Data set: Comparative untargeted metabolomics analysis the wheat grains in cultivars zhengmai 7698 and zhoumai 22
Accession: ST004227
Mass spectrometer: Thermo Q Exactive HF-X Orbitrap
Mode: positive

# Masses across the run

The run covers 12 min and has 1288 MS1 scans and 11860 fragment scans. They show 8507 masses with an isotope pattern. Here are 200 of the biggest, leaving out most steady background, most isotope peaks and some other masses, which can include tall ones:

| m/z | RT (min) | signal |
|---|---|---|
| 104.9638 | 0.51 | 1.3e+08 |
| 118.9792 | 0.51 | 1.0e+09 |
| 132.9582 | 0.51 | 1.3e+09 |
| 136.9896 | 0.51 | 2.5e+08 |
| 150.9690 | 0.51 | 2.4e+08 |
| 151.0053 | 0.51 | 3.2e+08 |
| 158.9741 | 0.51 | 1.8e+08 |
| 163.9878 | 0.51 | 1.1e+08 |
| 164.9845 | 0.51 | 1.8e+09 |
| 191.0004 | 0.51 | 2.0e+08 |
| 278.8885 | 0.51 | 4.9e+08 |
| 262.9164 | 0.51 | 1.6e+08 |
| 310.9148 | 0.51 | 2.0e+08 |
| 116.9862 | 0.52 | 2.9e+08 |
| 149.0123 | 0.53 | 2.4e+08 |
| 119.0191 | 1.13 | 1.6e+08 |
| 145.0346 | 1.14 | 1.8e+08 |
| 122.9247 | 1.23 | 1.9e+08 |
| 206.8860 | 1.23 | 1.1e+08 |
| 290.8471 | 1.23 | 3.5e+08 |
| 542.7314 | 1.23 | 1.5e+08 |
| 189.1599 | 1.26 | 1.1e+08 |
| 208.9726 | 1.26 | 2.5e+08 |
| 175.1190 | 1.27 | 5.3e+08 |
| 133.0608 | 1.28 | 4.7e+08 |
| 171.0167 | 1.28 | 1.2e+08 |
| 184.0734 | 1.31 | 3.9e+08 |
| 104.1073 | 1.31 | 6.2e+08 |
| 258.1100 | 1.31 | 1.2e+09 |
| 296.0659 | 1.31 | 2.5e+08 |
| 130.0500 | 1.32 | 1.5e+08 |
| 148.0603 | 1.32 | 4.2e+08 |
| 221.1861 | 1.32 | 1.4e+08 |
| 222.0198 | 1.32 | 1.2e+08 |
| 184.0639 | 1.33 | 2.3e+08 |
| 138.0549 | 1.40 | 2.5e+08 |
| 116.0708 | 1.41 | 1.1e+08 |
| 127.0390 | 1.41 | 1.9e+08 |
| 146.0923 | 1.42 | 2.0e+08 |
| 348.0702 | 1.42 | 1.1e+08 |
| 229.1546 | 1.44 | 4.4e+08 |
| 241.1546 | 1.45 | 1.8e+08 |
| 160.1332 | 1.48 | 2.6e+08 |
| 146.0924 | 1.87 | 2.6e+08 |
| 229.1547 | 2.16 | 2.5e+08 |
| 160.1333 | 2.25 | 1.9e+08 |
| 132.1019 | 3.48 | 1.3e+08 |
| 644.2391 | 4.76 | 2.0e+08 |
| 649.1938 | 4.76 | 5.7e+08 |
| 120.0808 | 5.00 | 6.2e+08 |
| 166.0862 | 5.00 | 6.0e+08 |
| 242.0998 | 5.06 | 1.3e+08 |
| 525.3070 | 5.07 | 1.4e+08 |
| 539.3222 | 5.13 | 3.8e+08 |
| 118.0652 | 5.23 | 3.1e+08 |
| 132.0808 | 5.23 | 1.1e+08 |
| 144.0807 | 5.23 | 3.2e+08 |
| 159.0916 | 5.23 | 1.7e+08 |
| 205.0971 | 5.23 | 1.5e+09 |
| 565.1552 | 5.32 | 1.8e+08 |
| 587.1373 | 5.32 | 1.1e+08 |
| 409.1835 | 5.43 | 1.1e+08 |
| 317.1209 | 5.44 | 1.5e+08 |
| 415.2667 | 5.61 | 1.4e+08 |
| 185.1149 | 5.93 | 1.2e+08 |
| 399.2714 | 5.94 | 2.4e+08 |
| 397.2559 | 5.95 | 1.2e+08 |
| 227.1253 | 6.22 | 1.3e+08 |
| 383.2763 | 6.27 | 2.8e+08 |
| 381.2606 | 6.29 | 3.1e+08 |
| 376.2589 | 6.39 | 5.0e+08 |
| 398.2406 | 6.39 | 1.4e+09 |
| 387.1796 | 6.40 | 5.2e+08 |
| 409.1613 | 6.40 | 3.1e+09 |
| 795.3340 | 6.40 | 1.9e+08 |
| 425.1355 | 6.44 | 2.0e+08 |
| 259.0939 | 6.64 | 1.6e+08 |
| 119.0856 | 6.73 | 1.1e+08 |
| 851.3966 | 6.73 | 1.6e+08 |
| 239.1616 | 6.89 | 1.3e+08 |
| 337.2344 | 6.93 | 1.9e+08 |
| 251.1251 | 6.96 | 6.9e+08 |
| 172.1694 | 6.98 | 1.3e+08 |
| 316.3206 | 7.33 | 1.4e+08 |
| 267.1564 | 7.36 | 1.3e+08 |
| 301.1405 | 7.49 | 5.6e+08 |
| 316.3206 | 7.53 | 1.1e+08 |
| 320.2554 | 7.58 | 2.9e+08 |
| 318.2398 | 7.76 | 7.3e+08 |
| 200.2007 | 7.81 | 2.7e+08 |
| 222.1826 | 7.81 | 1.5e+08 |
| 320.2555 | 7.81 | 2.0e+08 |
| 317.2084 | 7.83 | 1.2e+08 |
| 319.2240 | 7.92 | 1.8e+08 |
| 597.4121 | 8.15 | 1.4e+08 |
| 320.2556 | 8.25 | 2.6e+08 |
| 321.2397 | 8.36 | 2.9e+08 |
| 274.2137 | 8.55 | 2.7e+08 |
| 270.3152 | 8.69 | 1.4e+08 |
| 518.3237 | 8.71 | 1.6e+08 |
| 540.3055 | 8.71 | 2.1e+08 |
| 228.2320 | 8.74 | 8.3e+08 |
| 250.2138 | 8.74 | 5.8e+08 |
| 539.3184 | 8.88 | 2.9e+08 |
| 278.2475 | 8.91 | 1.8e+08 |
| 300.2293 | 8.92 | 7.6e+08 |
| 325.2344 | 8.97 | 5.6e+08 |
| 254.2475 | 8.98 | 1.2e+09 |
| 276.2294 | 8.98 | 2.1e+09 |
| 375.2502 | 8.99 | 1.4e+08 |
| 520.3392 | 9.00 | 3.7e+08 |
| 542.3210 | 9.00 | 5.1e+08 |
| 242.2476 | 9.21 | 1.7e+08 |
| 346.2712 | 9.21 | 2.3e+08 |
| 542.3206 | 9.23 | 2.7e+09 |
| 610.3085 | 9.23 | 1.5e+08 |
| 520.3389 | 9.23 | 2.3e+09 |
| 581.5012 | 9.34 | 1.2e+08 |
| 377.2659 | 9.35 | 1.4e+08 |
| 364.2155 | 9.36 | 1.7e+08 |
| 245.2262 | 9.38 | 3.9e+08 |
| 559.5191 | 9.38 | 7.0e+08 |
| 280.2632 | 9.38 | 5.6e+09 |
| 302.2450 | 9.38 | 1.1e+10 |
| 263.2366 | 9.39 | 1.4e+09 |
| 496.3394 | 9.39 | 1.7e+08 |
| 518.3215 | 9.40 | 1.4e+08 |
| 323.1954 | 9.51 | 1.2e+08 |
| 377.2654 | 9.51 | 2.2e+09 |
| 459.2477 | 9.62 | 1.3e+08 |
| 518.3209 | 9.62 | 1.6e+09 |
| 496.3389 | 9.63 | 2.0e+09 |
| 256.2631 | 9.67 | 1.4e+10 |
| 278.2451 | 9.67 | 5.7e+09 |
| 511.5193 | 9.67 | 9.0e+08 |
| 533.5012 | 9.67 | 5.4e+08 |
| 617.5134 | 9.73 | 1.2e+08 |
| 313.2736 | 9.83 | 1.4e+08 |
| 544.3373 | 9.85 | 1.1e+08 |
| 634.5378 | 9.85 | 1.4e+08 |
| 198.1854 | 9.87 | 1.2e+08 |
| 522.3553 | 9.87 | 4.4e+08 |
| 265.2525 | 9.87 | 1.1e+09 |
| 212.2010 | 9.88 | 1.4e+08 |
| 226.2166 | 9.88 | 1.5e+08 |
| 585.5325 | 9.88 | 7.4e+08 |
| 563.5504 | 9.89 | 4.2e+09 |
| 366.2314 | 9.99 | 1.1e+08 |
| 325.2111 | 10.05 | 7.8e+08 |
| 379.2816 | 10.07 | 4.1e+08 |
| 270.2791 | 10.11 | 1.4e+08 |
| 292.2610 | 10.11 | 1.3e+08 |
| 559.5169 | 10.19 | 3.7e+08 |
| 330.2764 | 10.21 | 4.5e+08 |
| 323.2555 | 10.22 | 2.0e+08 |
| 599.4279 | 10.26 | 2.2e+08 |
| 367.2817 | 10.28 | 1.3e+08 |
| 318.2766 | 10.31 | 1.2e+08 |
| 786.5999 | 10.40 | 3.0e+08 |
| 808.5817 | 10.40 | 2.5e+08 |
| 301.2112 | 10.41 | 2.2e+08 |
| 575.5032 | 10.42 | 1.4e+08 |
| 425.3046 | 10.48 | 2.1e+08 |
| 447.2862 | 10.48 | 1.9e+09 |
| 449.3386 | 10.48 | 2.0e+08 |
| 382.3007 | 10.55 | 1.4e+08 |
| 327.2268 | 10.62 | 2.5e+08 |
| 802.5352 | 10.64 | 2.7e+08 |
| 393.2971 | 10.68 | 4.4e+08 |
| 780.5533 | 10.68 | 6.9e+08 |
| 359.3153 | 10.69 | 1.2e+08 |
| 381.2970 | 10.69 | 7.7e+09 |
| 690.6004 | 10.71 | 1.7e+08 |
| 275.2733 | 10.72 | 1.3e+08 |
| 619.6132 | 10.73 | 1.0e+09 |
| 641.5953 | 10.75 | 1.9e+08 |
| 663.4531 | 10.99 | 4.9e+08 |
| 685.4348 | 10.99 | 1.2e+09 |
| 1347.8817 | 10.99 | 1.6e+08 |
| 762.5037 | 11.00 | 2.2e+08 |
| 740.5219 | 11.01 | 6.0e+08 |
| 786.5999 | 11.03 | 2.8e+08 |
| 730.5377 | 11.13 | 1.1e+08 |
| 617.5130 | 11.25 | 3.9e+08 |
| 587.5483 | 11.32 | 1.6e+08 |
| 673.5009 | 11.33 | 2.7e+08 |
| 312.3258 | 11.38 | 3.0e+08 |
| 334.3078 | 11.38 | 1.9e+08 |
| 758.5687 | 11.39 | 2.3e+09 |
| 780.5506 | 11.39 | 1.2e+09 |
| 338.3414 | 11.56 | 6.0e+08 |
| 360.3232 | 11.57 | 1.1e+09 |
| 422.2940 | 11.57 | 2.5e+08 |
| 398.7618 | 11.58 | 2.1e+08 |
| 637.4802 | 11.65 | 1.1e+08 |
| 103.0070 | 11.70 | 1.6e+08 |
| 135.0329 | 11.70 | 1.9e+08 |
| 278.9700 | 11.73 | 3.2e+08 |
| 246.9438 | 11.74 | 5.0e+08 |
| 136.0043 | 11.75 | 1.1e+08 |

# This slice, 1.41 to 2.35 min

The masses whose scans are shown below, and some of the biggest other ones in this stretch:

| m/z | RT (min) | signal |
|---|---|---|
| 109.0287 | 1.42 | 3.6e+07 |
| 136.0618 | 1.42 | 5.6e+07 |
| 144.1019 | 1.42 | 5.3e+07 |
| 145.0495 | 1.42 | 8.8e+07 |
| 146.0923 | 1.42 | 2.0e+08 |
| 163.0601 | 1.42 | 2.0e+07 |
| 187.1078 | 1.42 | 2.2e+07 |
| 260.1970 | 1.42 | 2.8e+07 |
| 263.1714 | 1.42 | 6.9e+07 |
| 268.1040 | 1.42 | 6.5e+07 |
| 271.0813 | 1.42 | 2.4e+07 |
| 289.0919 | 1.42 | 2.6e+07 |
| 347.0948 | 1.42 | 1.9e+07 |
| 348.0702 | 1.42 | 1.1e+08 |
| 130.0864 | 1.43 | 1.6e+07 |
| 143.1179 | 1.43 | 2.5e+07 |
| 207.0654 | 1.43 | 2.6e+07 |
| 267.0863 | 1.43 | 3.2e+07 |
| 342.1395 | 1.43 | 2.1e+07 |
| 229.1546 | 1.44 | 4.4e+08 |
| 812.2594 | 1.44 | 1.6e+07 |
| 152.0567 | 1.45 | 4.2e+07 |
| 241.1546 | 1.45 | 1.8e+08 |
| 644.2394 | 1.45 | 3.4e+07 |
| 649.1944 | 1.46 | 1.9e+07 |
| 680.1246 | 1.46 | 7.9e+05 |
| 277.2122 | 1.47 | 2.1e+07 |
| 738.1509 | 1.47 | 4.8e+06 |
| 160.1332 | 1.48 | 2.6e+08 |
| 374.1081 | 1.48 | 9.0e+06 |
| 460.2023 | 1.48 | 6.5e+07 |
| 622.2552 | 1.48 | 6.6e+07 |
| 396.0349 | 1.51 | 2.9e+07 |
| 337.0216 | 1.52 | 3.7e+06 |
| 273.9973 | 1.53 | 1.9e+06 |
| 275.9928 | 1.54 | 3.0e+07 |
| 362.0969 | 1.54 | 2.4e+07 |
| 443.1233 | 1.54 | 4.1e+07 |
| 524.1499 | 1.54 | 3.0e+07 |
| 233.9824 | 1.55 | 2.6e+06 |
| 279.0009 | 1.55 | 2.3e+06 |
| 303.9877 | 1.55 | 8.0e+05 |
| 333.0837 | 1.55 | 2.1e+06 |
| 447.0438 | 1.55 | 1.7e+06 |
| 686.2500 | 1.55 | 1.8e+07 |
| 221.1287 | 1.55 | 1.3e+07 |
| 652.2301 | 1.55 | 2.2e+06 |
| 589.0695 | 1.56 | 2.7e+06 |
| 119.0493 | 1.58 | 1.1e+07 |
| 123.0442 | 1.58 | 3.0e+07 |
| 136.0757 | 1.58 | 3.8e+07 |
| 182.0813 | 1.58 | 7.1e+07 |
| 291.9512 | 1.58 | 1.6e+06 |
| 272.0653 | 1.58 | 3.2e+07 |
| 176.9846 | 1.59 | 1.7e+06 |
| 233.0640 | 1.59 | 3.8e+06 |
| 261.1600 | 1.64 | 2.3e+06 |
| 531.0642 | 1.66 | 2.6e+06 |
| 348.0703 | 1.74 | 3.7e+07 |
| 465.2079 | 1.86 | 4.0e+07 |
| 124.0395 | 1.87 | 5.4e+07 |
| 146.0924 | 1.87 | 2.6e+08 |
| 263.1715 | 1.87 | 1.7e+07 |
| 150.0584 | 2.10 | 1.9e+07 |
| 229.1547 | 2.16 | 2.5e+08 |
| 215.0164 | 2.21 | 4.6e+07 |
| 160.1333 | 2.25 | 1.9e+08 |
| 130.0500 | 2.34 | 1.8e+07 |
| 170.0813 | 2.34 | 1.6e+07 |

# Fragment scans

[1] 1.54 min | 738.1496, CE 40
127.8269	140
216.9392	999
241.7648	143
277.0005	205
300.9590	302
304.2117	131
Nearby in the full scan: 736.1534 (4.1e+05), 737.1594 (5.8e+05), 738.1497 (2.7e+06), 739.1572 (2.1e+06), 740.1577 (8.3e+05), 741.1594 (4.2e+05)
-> Not annotated.

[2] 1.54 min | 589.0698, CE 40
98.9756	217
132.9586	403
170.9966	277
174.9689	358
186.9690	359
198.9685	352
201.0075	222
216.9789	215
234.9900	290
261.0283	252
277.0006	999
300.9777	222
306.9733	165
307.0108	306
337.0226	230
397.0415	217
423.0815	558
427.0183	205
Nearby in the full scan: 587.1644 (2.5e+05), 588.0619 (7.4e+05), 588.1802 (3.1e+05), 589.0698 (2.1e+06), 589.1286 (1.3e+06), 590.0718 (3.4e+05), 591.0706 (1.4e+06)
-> Mass differences fit C6H10O5 to 427.0183.

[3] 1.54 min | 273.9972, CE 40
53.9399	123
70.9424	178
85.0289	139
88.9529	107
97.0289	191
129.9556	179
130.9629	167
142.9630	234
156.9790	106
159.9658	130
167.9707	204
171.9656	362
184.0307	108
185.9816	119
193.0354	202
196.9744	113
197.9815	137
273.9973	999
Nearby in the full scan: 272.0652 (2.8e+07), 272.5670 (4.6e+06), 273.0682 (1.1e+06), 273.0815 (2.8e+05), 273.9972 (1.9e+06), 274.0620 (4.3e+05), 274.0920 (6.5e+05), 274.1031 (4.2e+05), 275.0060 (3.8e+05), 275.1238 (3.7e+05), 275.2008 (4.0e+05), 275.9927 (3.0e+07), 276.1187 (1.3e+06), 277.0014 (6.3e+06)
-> Reads as inorganic or metal-containing ion.

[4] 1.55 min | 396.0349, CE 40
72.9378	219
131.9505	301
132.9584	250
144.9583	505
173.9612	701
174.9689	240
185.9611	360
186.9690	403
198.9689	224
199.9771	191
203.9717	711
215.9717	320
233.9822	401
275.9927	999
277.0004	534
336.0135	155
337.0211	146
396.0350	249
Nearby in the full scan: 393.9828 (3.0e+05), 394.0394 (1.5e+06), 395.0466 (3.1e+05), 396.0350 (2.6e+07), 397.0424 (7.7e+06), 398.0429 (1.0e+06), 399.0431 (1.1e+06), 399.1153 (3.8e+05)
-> Reads as inorganic or metal-containing ion.

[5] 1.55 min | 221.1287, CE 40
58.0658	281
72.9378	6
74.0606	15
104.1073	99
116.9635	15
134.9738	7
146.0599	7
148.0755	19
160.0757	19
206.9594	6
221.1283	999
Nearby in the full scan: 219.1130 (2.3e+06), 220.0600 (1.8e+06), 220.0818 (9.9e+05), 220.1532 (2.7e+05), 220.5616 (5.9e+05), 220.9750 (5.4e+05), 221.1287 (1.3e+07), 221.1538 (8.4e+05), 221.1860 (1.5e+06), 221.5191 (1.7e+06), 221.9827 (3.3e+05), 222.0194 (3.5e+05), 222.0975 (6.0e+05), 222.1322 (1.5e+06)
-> Ion C12H17N2O2+, likely [M+H]+ of C12H16N2O2; structure open.
Annotated peaks: 221.1283 C12H17N2O2+ precursor | 160.0757 C10H10NO+ loss of C2H7NO | 148.0755 C9H10NO+ loss of C3H7NO | 74.0606 C3H8NO+ loss of C9H9NO | 58.0658 C3H8N+ loss of C9H9NO2
Possible structures for C12H16N2O2 [M+H]+ (probability): O=c1cccc2n1CC1CC2CN(CO)C1: 0.46 | C[N+]1([O-])CC2CC(C1)c1cccc(=O)n1C2: 0.03 | not listed: 0.51

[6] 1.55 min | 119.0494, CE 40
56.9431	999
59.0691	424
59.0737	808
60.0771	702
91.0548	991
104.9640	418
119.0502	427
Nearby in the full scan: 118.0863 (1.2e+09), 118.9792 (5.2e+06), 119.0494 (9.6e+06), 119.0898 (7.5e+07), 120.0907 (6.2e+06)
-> Composition C8H7O+; not identified further. A better scan would help confirm this. The spectrum may be mixed.

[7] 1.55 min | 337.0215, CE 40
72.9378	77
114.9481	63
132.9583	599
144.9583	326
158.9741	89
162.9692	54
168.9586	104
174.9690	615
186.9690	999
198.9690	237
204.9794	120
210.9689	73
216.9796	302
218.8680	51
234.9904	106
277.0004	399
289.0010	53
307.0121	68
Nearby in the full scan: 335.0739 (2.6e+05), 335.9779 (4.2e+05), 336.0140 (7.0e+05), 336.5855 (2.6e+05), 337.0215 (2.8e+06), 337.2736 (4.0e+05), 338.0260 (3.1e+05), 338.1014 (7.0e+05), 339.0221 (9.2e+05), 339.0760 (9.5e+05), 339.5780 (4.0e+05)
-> Reads as inorganic or metal-containing ion.

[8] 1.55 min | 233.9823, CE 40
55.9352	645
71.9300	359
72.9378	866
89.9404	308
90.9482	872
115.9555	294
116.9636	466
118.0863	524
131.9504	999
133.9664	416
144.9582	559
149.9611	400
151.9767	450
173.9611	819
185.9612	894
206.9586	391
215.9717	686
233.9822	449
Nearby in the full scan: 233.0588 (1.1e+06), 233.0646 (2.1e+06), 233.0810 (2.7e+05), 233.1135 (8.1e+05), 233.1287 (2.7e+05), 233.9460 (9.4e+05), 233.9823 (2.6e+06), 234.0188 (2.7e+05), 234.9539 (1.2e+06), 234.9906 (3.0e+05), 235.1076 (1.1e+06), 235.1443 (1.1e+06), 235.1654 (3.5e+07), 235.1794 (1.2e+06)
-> Reads as inorganic or metal-containing ion.

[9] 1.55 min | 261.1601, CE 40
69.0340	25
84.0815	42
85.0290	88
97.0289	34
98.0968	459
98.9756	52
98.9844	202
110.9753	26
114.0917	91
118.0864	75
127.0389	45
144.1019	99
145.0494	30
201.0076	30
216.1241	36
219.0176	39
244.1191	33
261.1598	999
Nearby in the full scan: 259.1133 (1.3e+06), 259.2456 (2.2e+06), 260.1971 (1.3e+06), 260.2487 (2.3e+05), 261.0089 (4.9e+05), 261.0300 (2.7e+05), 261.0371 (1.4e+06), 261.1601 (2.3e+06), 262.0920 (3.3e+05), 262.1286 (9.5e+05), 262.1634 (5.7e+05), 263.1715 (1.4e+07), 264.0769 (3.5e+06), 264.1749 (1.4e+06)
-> Fragments with one fitting formula: 114.0917 C6H12NO+, 98.0968 C6H12N+, 97.0289 C5H5O2+, 85.0290 C4H5O2+, 84.0815 C5H10N+, 69.0340 C4H5O+.

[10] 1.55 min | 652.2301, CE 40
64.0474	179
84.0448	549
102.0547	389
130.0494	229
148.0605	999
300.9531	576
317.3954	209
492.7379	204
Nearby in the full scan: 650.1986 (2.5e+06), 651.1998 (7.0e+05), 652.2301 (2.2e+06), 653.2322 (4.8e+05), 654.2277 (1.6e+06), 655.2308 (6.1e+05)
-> Fragments with one fitting formula: 102.0547 C4H8NO2+, 84.0448 C4H6NO+. Possible markers: 84.0448 (glutamate or glutamine fragment).

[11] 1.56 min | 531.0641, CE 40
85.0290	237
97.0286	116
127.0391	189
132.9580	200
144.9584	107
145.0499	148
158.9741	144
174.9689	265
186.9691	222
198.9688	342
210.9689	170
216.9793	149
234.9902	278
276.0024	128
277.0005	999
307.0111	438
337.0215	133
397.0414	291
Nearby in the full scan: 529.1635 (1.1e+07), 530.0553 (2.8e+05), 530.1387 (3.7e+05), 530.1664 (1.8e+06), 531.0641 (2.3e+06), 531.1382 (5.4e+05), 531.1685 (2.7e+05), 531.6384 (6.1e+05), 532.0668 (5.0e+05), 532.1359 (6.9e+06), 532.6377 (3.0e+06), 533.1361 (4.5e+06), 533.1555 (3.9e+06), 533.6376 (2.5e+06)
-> Fragments with one fitting formula: 127.0391 C6H7O3+, 97.0286 C5H5O2+, 85.0290 C4H5O2+.

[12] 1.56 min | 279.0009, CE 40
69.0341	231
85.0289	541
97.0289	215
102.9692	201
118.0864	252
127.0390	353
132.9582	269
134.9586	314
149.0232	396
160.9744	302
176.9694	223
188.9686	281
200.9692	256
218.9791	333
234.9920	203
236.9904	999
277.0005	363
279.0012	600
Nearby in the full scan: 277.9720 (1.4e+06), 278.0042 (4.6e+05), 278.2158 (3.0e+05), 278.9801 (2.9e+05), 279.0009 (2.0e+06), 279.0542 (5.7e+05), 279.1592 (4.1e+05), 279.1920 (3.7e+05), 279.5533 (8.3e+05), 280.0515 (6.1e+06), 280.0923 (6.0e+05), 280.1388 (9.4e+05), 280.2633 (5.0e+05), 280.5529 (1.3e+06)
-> Reads as metal adduct ion. The spectrum may be mixed.

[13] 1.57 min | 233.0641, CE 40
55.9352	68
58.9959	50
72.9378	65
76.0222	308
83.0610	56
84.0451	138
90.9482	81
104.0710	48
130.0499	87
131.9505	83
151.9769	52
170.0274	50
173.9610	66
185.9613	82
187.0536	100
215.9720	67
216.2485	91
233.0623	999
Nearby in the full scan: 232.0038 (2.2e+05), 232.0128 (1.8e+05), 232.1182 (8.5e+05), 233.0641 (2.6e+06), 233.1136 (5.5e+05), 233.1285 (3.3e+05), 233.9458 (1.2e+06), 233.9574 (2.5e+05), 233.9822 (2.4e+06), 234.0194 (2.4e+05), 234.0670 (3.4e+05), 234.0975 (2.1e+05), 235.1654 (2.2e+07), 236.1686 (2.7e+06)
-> Fragments with one fitting formula: 130.0499 C5H8NO3+, 84.0451 C4H6NO+, 83.0610 C4H7N2+. Possible markers: 84.0451 (glutamate or glutamine fragment).

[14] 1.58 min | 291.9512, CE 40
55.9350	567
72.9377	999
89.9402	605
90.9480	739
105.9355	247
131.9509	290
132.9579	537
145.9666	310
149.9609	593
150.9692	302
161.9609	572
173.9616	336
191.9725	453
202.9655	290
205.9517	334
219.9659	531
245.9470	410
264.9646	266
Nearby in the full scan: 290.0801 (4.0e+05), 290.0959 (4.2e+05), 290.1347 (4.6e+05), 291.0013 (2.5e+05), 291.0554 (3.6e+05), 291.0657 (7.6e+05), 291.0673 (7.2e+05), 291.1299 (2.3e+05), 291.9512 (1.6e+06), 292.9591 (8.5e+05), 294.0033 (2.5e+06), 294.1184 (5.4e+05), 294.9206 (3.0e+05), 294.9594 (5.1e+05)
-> Reads as inorganic or metal-containing ion.

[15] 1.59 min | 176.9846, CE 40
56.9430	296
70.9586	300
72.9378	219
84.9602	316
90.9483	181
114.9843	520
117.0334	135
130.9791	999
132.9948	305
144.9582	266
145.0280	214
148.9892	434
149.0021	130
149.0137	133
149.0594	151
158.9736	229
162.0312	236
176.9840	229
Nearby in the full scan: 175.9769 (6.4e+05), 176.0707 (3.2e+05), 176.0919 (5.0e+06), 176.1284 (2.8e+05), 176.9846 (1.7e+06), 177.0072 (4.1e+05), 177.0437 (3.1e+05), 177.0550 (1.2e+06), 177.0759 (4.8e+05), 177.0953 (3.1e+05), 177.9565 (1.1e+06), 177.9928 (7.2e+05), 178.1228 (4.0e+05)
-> Reads as inorganic or metal-containing ion. The spectrum may be mixed.

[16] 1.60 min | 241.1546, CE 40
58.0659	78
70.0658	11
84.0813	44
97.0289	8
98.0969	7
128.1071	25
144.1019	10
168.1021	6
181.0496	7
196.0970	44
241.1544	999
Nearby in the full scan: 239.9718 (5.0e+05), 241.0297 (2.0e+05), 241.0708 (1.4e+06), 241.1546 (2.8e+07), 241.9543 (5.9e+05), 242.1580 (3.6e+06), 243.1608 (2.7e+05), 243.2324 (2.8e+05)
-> Composition C12H21N2O3+; not identified further. Likely class: Carboxylic acids and derivatives.
Annotated peaks: 241.1544 C12H21N2O3+ precursor | 196.0970 C10H14NO3+ loss of C2H7N | 168.1021 C9H14NO2+ loss of C3H7NO | 144.1019 C7H14NO2+ loss of C5H7NO | 128.1071 C7H14NO+ loss of C5H7NO2 | 98.0969 C6H12N+ loss of C6H9NO3 | 97.0289 C5H5O2+ loss of C7H16N2O | 84.0813 C5H10N+ loss of C7H11NO3 | 70.0658 C4H8N+ loss of C8H13NO3 | 58.0659 C3H8N+ loss of C9H13NO3

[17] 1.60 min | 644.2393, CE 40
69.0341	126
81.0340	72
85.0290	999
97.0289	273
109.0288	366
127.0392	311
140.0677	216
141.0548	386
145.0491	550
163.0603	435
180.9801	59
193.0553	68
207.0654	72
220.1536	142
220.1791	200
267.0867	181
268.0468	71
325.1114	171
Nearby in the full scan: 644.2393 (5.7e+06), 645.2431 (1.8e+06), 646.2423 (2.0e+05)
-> Ion C25H42NO18+, likely [M+NH4]+ of C25H38O18; structure open.
Annotated peaks: 325.1114 C22H15NO2+• | 268.0468 C11H10NO7+ | 267.0867 C13H15O6+ | 207.0654 C11H11O4+ | 163.0603 C6H11O5+ | 145.0491 C6H9O4+ | 141.0548 C7H9O3+ | 127.0392 C6H7O3+ | 109.0288 C6H5O2+ | 97.0289 C5H5O2+ | 85.0290 C4H5O2+ | 81.0340 C5H5O+ | 69.0341 C4H5O+
Possible structures for C25H38O18 [M+NH4]+ (probability): COc1cc(O)ccc1OC1OC(COC2OC(COC3OC(CO)C(O)C(O)C3O)C(O)C(O)C2O)C(O)C(O)C1O: 0.07 | COc1cc(OC2OC(COC3OC(COC4OC(CO)C(O)C(O)C4O)C(O)C(O)C3O)C(O)C(O)C2O)ccc1O: 0.07 | COc1ccc(OC2OC(COC3OC(COC4OC(CO)C(O)C(O)C4O)C(O)C(O)C3O)C(O)C(O)C2O)cc1O: 0.06 | not listed: 0.80

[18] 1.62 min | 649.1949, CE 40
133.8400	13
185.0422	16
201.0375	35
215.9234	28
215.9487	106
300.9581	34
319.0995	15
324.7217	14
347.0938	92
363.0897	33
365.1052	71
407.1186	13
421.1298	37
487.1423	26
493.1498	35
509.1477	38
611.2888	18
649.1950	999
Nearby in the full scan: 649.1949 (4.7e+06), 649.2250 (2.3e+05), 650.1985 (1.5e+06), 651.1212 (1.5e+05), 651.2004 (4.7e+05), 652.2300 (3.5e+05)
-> Appears at about the same time as scan 17, and the two masses fit one molecule, C25H38O18, as [M+NH4]+ there and [M+Na]+ here. The ion is then C25H38NaO18+.
Annotated peaks: 649.1950 C25H38NaO18+ precursor | 509.1477 C18H30NaO15+ loss of C7H8O3 | 487.1423 C19H28NaO13+ loss of C6H10O5 | 365.1052 C12H22NaO11+ | 363.0897 C12H20NaO11+ | 347.0938 C21H15O5+ | 319.0995 C11H20NaO9+ | 201.0375 C6H10NaO6+ | 185.0422 C6H10NaO5+

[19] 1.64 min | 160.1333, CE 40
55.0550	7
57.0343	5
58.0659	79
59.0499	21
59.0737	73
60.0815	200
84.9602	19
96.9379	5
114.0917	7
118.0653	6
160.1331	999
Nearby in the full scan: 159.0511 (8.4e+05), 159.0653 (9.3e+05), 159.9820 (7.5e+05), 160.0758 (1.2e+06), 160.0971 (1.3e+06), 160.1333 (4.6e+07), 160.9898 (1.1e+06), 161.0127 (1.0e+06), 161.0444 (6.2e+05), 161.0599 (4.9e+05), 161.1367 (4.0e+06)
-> Composition C8H18NO2+; not identified further.
Annotated peaks: 160.1331 C8H18NO2+ precursor | 60.0815 C3H10N+ loss of C5H8O2 | 59.0499 C3H7O+ loss of C5H11NO | 58.0659 C3H8N+ loss of C5H10O2

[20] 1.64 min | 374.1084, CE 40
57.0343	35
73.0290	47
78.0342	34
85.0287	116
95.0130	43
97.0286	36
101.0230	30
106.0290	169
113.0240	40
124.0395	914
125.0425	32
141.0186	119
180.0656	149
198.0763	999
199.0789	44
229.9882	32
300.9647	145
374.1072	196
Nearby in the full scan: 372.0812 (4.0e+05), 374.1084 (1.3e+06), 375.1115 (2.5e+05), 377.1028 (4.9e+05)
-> Composition C15H20NO10+; not identified further. Likely class: Organooxygen compounds.
Annotated peaks: 374.1072 C15H20NO10+ precursor | 198.0763 C9H12NO4+ loss of C6H8O6 | 180.0656 C9H10NO3+ loss of C6H10O7 | 141.0186 C6H5O4+ | 124.0395 C6H6NO2+ | 113.0240 C5H5O3+ | 106.0290 C6H4NO+ | 95.0130 C5H3O2+ | 85.0287 C4H5O2+ | 73.0290 C3H5O2+

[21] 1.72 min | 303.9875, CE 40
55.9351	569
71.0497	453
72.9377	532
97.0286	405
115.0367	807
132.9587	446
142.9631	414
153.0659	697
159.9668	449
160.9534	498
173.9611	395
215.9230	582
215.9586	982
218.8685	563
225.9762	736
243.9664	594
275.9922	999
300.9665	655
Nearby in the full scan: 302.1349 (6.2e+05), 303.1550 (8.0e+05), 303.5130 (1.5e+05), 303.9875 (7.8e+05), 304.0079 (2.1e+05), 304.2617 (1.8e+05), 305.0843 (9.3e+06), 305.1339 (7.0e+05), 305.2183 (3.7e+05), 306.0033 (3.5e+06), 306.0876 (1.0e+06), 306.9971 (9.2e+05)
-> Reads as inorganic or metal-containing ion.

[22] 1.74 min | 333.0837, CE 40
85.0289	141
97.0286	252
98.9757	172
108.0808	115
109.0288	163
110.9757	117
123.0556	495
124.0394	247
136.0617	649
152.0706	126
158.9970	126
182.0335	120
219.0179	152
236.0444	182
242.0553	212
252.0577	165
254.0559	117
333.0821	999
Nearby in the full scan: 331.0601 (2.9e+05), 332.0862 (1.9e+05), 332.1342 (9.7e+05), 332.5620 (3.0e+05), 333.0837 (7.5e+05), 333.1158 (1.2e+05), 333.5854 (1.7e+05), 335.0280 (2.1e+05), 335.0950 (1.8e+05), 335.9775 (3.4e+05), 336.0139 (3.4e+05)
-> Fragments with one fitting formula: 123.0556 C6H7N2O+, 109.0288 C6H5O2+, 108.0808 C7H10N+, 97.0286 C5H5O2+, 85.0289 C4H5O2+.

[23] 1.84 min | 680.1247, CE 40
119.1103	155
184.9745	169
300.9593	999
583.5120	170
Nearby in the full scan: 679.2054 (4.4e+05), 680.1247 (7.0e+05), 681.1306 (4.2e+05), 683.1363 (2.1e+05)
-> Reads as inorganic or metal-containing ion.

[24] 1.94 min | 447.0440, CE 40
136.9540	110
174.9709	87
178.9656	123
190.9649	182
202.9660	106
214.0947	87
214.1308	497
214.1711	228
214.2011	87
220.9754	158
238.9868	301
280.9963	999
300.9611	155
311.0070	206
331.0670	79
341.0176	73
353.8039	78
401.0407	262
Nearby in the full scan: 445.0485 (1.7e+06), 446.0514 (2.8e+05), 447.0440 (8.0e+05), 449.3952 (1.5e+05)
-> Mass differences fit CH2O2 to 401.0407. Candidate ion formulas, none certain: C17H20ClN2O6S2+ 0.19.

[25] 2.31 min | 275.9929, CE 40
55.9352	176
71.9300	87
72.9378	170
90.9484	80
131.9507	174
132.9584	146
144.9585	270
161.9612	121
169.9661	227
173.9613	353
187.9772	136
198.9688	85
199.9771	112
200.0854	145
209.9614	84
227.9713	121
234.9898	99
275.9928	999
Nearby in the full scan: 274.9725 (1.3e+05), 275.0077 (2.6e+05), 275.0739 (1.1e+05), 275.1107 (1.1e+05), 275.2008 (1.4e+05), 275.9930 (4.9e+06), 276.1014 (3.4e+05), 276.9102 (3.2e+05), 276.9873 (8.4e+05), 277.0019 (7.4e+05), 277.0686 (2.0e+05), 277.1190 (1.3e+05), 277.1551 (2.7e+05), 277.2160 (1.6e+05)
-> Reads as inorganic or metal-containing ion.

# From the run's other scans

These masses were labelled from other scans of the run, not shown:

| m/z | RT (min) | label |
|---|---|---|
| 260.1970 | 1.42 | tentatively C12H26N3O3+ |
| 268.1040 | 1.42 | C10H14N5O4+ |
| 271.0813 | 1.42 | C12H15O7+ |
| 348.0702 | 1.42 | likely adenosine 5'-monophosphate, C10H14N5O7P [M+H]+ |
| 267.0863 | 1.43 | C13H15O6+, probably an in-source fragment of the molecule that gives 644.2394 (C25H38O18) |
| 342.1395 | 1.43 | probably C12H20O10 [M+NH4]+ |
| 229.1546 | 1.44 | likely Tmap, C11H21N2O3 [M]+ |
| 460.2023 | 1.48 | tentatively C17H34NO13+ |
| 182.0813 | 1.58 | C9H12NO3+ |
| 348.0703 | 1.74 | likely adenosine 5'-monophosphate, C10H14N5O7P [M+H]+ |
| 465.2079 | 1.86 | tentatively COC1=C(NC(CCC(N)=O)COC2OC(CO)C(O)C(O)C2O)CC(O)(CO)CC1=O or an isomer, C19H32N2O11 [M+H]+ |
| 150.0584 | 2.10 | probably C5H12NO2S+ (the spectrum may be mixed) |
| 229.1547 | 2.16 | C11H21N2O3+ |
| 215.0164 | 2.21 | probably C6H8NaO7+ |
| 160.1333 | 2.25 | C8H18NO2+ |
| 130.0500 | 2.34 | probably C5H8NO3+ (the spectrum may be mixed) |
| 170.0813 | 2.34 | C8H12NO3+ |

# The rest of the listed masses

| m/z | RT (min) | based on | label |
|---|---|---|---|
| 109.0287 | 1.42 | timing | probably an in-source fragment of the molecule that gives 644.2394 (C25H38O18) |
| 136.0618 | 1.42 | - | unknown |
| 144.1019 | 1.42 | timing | probably an in-source fragment of the molecule that gives 241.1546 (C12H21N2O3+) |
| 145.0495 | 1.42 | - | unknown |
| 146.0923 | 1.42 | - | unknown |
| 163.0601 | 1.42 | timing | probably an in-source fragment of the molecule that gives 644.2394 (C25H38O18) |
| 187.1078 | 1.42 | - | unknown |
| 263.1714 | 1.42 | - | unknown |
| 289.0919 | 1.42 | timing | probably [M+H-2H2O]+ of the molecule that gives 342.1395 (C12H20O10) |
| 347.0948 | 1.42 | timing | probably [M+Na]+ of the molecule that gives 342.1395 (C12H20O10) |
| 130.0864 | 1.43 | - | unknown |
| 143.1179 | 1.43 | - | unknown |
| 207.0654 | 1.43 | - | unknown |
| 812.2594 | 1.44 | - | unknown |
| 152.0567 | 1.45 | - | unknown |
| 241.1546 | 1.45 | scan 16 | C12H21N2O3+ |
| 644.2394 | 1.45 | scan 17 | probably C25H38O18 [M+NH4]+ |
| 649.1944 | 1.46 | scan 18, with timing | probably [M+Na]+ of the molecule that gives 644.2394 (C25H38O18) |
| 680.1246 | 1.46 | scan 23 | probably an inorganic or metal-containing ion |
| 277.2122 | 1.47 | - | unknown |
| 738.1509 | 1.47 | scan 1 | unknown |
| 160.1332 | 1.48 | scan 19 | C8H18NO2+ |
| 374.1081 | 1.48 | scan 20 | C15H20NO10+ |
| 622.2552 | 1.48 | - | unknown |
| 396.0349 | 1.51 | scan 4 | probably an inorganic or metal-containing ion |
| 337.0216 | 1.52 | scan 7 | probably an inorganic or metal-containing ion |
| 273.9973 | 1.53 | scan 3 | probably an inorganic or metal-containing ion |
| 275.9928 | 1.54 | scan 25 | probably an inorganic or metal-containing ion |
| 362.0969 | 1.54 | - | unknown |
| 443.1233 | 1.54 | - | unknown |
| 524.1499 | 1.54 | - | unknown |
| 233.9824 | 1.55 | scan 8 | probably an inorganic or metal-containing ion |
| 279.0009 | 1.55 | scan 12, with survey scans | probably an isotope peak of 277.0016 |
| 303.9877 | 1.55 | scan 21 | probably an inorganic or metal-containing ion |
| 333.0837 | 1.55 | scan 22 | unknown |
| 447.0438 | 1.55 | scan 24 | unknown |
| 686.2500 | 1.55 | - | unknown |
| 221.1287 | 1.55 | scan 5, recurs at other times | probably C12H16N2O2 [M+H]+ (perhaps background, or a peak's tail) |
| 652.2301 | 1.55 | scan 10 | unknown |
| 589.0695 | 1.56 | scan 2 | unknown |
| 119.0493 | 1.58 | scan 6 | probably C8H7O+ (the spectrum may be mixed) |
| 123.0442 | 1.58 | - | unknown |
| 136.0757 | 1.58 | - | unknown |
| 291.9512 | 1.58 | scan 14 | probably an inorganic or metal-containing ion |
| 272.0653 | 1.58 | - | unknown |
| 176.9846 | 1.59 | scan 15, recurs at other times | probably an inorganic or metal-containing ion (perhaps background, or a peak's tail) |
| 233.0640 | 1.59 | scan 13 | unknown |
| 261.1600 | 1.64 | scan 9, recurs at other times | unknown (perhaps background, or a peak's tail) |
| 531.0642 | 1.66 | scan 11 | unknown |
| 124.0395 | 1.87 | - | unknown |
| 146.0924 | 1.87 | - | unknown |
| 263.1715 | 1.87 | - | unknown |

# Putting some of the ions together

- At 1.43 min, 3 masses probably come from one molecule, C12H20O10: 342.1395 [M+NH4]+, 347.0948 [M+Na]+ and 289.0919 [M+H-2H2O]+.
- At 1.45 min, 5 masses probably come from one molecule, C25H38O18: 644.2394 [M+NH4]+, 649.1944 [M+Na]+, 109.0287 fragment, 163.0601 fragment and 267.0863 fragment.